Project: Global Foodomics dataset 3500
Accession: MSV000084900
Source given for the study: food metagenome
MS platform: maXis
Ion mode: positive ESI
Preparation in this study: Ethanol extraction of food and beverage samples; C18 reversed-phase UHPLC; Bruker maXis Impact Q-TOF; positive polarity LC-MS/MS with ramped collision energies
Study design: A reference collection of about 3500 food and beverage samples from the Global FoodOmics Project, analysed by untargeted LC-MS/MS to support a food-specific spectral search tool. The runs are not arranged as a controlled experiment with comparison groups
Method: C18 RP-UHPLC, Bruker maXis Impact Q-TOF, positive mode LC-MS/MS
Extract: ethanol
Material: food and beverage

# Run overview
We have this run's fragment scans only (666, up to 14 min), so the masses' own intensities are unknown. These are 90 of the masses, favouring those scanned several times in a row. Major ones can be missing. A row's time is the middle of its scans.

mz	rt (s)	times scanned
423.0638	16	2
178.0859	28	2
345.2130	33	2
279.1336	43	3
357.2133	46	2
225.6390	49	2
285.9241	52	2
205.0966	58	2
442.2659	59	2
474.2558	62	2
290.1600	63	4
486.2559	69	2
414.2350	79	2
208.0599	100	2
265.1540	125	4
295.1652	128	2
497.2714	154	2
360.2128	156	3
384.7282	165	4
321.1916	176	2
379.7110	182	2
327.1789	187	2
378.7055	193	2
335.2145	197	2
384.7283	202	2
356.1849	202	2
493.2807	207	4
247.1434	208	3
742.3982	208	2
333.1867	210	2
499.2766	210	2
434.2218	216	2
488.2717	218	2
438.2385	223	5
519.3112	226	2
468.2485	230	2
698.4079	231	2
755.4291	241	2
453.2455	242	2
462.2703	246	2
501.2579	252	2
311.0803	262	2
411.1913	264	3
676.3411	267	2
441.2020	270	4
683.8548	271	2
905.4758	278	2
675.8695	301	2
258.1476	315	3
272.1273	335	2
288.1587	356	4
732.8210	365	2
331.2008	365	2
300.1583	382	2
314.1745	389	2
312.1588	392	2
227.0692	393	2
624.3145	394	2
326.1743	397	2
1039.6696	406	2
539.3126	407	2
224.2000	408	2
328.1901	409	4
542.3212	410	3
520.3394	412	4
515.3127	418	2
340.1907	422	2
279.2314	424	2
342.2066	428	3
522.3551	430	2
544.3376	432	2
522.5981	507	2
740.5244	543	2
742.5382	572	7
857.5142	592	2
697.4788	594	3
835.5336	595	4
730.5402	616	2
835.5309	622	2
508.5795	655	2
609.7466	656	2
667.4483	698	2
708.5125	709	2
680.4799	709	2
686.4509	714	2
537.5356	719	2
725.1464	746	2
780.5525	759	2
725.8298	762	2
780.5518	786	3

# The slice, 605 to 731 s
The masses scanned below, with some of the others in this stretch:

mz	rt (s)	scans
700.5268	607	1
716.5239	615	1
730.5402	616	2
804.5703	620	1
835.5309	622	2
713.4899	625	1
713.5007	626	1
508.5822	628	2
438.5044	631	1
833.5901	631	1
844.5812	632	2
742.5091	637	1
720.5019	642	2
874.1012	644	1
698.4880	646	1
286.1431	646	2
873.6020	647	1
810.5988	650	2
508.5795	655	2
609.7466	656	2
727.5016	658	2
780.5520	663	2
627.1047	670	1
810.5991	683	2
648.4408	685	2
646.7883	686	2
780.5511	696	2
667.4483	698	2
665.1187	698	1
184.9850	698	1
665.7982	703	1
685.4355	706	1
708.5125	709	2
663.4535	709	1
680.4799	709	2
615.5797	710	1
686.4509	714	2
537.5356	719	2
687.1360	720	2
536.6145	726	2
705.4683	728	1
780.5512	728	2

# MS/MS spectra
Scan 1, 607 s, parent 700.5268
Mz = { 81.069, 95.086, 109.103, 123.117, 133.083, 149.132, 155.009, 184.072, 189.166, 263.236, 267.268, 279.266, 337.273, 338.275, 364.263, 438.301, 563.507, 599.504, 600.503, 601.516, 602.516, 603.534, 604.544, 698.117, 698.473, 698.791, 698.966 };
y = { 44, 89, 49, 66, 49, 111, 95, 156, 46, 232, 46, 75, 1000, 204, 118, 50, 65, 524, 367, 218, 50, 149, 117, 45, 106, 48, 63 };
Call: Ion C39H75NO7P+, likely [M+H]+ of C39H74NO7P; structure open. (p = 0.83). Class: Glycerophospholipids.
Annotated peaks:
- m/z 81.069 C6H9+
- m/z 123.117 C9H15+
- m/z 149.132 C11H17+
- m/z 155.009 C3H8O5P+
- m/z 184.072 C5H15NO4P+
- m/z 263.236 C18H31O+
- m/z 267.268 C18H35O+
- m/z 279.266 C19H35O+
- m/z 337.273 C21H37O3+
- m/z 364.263 C25H34NO+
- m/z 599.504 C39H67O4+
- m/z 601.516 C39H69O4+
- m/z 603.534 C39H71O4+ (loss of H4NO3P)

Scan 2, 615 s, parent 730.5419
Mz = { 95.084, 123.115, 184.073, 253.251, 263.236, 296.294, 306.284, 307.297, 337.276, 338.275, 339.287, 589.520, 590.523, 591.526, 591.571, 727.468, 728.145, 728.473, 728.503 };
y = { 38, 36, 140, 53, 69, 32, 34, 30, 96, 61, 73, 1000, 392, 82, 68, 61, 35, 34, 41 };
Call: Ion formula C40H77NO8P+; adduct and structure open. (p = 1.00). Class: Glycerophospholipids.
Annotated peaks:
- m/z 184.073 C5H15NO4P+
- m/z 253.251 C17H33O+
- m/z 263.236 C18H31O+
- m/z 339.287 C21H39O3+
- m/z 589.520 C38H69O4+
- m/z 591.571 C39H75O3+

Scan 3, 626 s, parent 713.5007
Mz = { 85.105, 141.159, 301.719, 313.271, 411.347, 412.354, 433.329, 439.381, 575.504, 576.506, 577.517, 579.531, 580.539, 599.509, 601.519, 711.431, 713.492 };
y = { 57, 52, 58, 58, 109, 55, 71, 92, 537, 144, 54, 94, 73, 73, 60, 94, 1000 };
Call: Candidate ion formulas, none certain: C40H75O6P2+, score 0.09.

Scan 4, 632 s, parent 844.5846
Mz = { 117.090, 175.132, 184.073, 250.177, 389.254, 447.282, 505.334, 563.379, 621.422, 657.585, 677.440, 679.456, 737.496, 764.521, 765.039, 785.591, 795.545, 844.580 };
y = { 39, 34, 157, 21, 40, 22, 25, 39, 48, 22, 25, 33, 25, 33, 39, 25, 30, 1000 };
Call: Ion formula probably C47H84NNaO8P+. This ion alone may not settle the call. (p = 0.71).
Annotated peaks:
- m/z 117.090 C6H13O2+
- m/z 175.132 C9H19O3+
- m/z 250.177 C13H25NNaO2+
- m/z 447.282 C21H45NaO6P+
- m/z 679.456 C38H66NO7P+•
- m/z 844.580 C47H84NNaO8P+ (precursor)

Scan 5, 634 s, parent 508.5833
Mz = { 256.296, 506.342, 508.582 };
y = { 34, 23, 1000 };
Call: Ion formula probably C35H74N+. This scan alone may not settle the call.

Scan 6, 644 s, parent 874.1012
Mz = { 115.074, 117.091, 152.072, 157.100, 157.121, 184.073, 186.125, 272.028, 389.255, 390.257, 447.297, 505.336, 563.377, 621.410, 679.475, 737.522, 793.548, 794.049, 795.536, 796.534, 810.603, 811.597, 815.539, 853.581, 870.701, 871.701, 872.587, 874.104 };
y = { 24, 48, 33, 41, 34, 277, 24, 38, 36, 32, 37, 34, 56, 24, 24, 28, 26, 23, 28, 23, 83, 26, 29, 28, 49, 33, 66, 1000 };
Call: Fragments with one fitting formula: 157.100 C12H13+, 117.091 C6H13O2+.

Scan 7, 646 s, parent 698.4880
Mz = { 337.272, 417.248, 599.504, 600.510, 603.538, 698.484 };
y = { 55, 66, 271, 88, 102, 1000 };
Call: Candidate ion formulas, none certain: C35H74NO8P2+, score 0.17.

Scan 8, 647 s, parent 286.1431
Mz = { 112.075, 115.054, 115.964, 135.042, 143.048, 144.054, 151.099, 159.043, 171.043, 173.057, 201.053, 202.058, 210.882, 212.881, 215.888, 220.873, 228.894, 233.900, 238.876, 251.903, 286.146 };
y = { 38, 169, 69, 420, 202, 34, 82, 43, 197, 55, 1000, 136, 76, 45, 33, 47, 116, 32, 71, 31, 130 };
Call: Ion formula C17H20NO3+; adduct and structure open. This scan alone may not settle the call. (p = 0.95).
Annotated peaks:
- m/z 115.054 C9H7+
- m/z 143.048 C10H7O+
- m/z 159.043 C10H7O2+
- m/z 171.043 C11H7O2+
- m/z 201.053 C12H9O3+ (loss of C5H11N)

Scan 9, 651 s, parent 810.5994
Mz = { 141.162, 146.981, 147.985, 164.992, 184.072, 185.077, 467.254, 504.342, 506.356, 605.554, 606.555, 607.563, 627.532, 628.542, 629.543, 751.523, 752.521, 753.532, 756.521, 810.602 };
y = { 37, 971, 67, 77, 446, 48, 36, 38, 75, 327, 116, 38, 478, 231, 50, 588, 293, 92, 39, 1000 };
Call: Ion formula C46H85NO8P+; adduct and structure open. (p = 0.92). Class: Glycerophospholipids. This scan alone may not settle the call.
Annotated peaks:
- m/z 184.072 C5H15NO4P+
- m/z 506.356 C26H53NO6P+
- m/z 605.554 C42H71NO+•
- m/z 627.532 C41H71O4+
- m/z 751.523 C43H76O8P+ (loss of C3H9N)
- m/z 752.521 C42H75NO8P+ (loss of C4H10)
- m/z 810.602 C46H85NO8P+ (precursor)

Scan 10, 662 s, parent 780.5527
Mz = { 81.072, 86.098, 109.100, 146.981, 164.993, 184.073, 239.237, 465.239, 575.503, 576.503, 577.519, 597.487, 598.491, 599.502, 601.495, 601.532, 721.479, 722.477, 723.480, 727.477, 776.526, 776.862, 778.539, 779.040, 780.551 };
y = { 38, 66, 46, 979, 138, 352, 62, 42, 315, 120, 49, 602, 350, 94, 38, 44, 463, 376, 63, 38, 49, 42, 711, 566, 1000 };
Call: Probably PC 34:2, C42H80NO8P, as [M+Na]+. (p = 0.73).
Annotated peaks:
- m/z 109.100 C8H13+
- m/z 146.981 C2H5NaO4P+
- m/z 239.237 C16H31O+
- m/z 575.503 C37H67O4+
- m/z 597.487 C39H65O4+
- m/z 780.551 C42H80NNaO8P+ (precursor)

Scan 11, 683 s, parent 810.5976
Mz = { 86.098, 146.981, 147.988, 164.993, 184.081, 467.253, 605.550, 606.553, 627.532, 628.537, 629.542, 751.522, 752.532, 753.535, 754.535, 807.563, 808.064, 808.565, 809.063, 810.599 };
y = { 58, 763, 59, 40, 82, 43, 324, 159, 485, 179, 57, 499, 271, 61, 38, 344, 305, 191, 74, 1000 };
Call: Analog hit: PC 34:1 | [M+Na]+ | delta +28.0313 | +C2H4. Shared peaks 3, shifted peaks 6. Formula C44H86NO8P, [M+Na]+. The formula is firmer than the structure.
Annotated peaks:
- m/z 146.981 C2H5NaO4P+
- m/z 467.253 C23H41NaO6P+
- m/z 751.522 C41H77NaO8P+ (loss of C3H9N)
- m/z 810.599 C44H86NNaO8P+ (precursor)

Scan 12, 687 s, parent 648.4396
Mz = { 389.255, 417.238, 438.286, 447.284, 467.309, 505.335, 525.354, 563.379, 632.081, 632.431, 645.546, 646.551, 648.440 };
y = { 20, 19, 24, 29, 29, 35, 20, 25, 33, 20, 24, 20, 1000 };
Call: Ion formula probably C39H63NNaO3S+. This scan alone may not settle the call.

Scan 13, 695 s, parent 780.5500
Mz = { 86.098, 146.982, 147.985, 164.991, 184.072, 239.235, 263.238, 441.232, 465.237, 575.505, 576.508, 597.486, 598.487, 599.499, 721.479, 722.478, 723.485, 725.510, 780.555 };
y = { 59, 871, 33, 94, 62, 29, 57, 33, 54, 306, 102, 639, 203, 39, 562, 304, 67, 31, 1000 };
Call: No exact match. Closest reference: PC 34:1 ([M+Na]+ 782.5670), shifted by -2.0157 (-H2). 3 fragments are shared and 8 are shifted. Ion C42H80NNaO8P+, neutral C42H80NO8P. Suggests two fewer hydrogens (one more ring or double bond). The formula is firmer than the structure.
Annotated peaks:
- m/z 146.982 C2H5NaO4P+
- m/z 465.237 C23H39NaO6P+
- m/z 721.479 C39H71NaO8P+ (loss of C3H9N)
- m/z 780.555 C42H80NNaO8P+ (precursor)

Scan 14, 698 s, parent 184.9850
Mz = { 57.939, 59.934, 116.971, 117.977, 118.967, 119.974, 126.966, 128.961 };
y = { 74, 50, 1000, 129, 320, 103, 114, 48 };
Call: Likely inorganic or metal-containing ion. (p = 0.80)

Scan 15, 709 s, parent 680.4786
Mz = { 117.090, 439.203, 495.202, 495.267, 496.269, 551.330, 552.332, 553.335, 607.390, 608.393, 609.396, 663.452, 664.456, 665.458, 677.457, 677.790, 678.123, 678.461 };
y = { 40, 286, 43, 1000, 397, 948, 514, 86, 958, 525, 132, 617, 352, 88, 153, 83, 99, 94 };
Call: Likely Tris(2,4-di-tert-butylphenyl)phosphate, CC(C)(C)c1ccc(OP(=O)(Oc2ccc(C(C)(C)C)cc2C(C)(C)C)Oc2ccc(C(C)(C)C)cc2C(C)(C)C)c(C(C)(C)C)c1 (C42H63O4P, [M+NH4]+). (p = 0.80). Class: Organic phosphoric acids and derivatives.
Annotated peaks:
- m/z 439.203 C26H32O4P+
- m/z 495.267 C30H40O4P+
- m/z 552.332 C34H49O4P+•
- m/z 607.390 C38H56O4P+ (loss of C4H11N)
- m/z 608.393 C38H57O4P+•
- m/z 663.452 C42H64O4P+ (loss of NH3)
- m/z 664.456 C42H65O4P+•
Structure candidates for C42H63O4P [M+NH4]+, most likely first:
- Tris(2,4-di-tert-butylphenyl)phosphate, CC(C)(C)c1ccc(OP(=O)(Oc2ccc(C(C)(C)C)cc2C(C)(C)C)Oc2ccc(C(C)(C)C)cc2C(C)(C)C)c(C(C)(C)C)c1 (80%)
- other (20%)

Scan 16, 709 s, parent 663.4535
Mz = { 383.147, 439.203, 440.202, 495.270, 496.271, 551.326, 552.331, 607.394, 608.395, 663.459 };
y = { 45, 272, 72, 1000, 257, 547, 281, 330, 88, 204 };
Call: Comes out with scan 15, and the two masses fit one molecule, C42H63O4P, as [M+NH4]+ there and [M+H]+ here. Putatively Tris(2,4-di-tert-butylphenyl)phosphate (C42H63O4P, [M+H]+): CC(C)(C)c1ccc(OP(=O)(Oc2ccc(C(C)(C)C)cc2C(C)(C)C)Oc2ccc(C(C)(C)C)cc2C(C)(C)C)c(C(C)(C)C)c1. Belongs to Organic acids and derivatives / Organic phosphoric acids and derivatives.
Annotated peaks:
- m/z 439.203 C26H32O4P+
- m/z 551.326 C34H48O4P+
- m/z 552.331 C34H49O4P+•

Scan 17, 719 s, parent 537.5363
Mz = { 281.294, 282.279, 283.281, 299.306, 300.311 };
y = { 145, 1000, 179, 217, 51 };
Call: [M+H]+ of C34H68N2O2; a weak lead is N-[2-(hexadecanoylamino)ethyl]hexadecanamide, CCCCCCCCCCCCCCCC(=O)NCCNC(=O)CCCCCCCCCCCCCCC or something close to it. (p = 0.68). Class: Fatty Acyls.
Annotated peaks:
- m/z 281.294 C18H37N2+
- m/z 282.279 C18H36NO+
- m/z 299.306 C18H39N2O+

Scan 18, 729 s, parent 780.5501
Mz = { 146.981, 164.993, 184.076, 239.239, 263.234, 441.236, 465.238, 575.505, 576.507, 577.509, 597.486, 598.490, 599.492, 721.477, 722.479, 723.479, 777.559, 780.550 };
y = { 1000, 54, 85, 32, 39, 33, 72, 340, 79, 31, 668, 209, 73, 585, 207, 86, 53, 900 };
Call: Tentatively the lipid PC 34:2 (C42H80NO8P, [M+Na]+). (p = 0.50).
Annotated peaks:
- m/z 146.981 C2H5NaO4P+
- m/z 184.076 C12H10NO+
- m/z 465.238 C23H39NaO6P+
- m/z 575.505 C40H65NO+•
- m/z 721.477 C39H71NaO8P+ (loss of C3H9N)
- m/z 780.550 C42H80NNaO8P+ (precursor)

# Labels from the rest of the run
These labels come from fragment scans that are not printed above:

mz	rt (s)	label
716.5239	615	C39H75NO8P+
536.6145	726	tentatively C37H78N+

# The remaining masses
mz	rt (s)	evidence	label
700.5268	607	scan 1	probably C39H74NO7P [M+H]+
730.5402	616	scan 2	C40H77NO8P+
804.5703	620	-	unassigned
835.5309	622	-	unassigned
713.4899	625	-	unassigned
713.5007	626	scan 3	unassigned
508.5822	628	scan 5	tentatively C35H74N+
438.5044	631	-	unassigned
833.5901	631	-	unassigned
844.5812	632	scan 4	tentatively C47H84NNaO8P+
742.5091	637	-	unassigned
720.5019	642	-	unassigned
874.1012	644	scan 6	unassigned
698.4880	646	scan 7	unassigned
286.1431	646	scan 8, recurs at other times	probably C17H20NO3+ (perhaps background, or a peak's tail)
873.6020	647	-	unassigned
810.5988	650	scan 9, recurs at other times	probably C46H85NO8P+ (perhaps background, or a peak's tail)
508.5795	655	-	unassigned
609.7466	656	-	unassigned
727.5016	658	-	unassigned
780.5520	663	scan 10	likely PC 34:2, C42H80NO8P [M+Na]+
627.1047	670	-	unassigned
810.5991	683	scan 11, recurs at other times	probably C44H86NO8P [M+Na]+ (perhaps background, or a peak's tail)
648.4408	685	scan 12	tentatively C39H63NNaO3S+
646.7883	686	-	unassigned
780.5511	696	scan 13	probably C42H80NO8P [M+Na]+
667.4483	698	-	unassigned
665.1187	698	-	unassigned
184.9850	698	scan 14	probably an inorganic or metal-containing ion
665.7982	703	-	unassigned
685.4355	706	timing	probably [M+Na]+ of the molecule that gives 663.4535 (putatively Tris(2,4-di-tert-butylphenyl)phosphate), usually a lab contaminant
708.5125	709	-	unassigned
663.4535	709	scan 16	putatively Tris(2,4-di-tert-butylphenyl)phosphate, C42H63O4P [M+H]+, usually a lab contaminant
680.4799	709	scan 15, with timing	probably [M+NH4]+ of the molecule that gives 663.4535 (putatively Tris(2,4-di-tert-butylphenyl)phosphate), usually a lab contaminant
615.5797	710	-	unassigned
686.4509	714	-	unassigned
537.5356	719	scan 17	tentatively N-[2-(hexadecanoylamino)ethyl]hexadecanamide or an isomer, C34H68N2O2 [M+H]+, usually a lab contaminant
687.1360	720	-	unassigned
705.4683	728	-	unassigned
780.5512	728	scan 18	tentatively PC 34:2, C42H80NO8P [M+Na]+

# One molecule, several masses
- At 709 s, 3 masses probably come from one molecule, putatively Tris(2,4-di-tert-butylphenyl)phosphate (C42H63O4P), usually a lab contaminant: 663.4535 [M+H]+, 685.4355 [M+Na]+ and 680.4799 [M+NH4]+.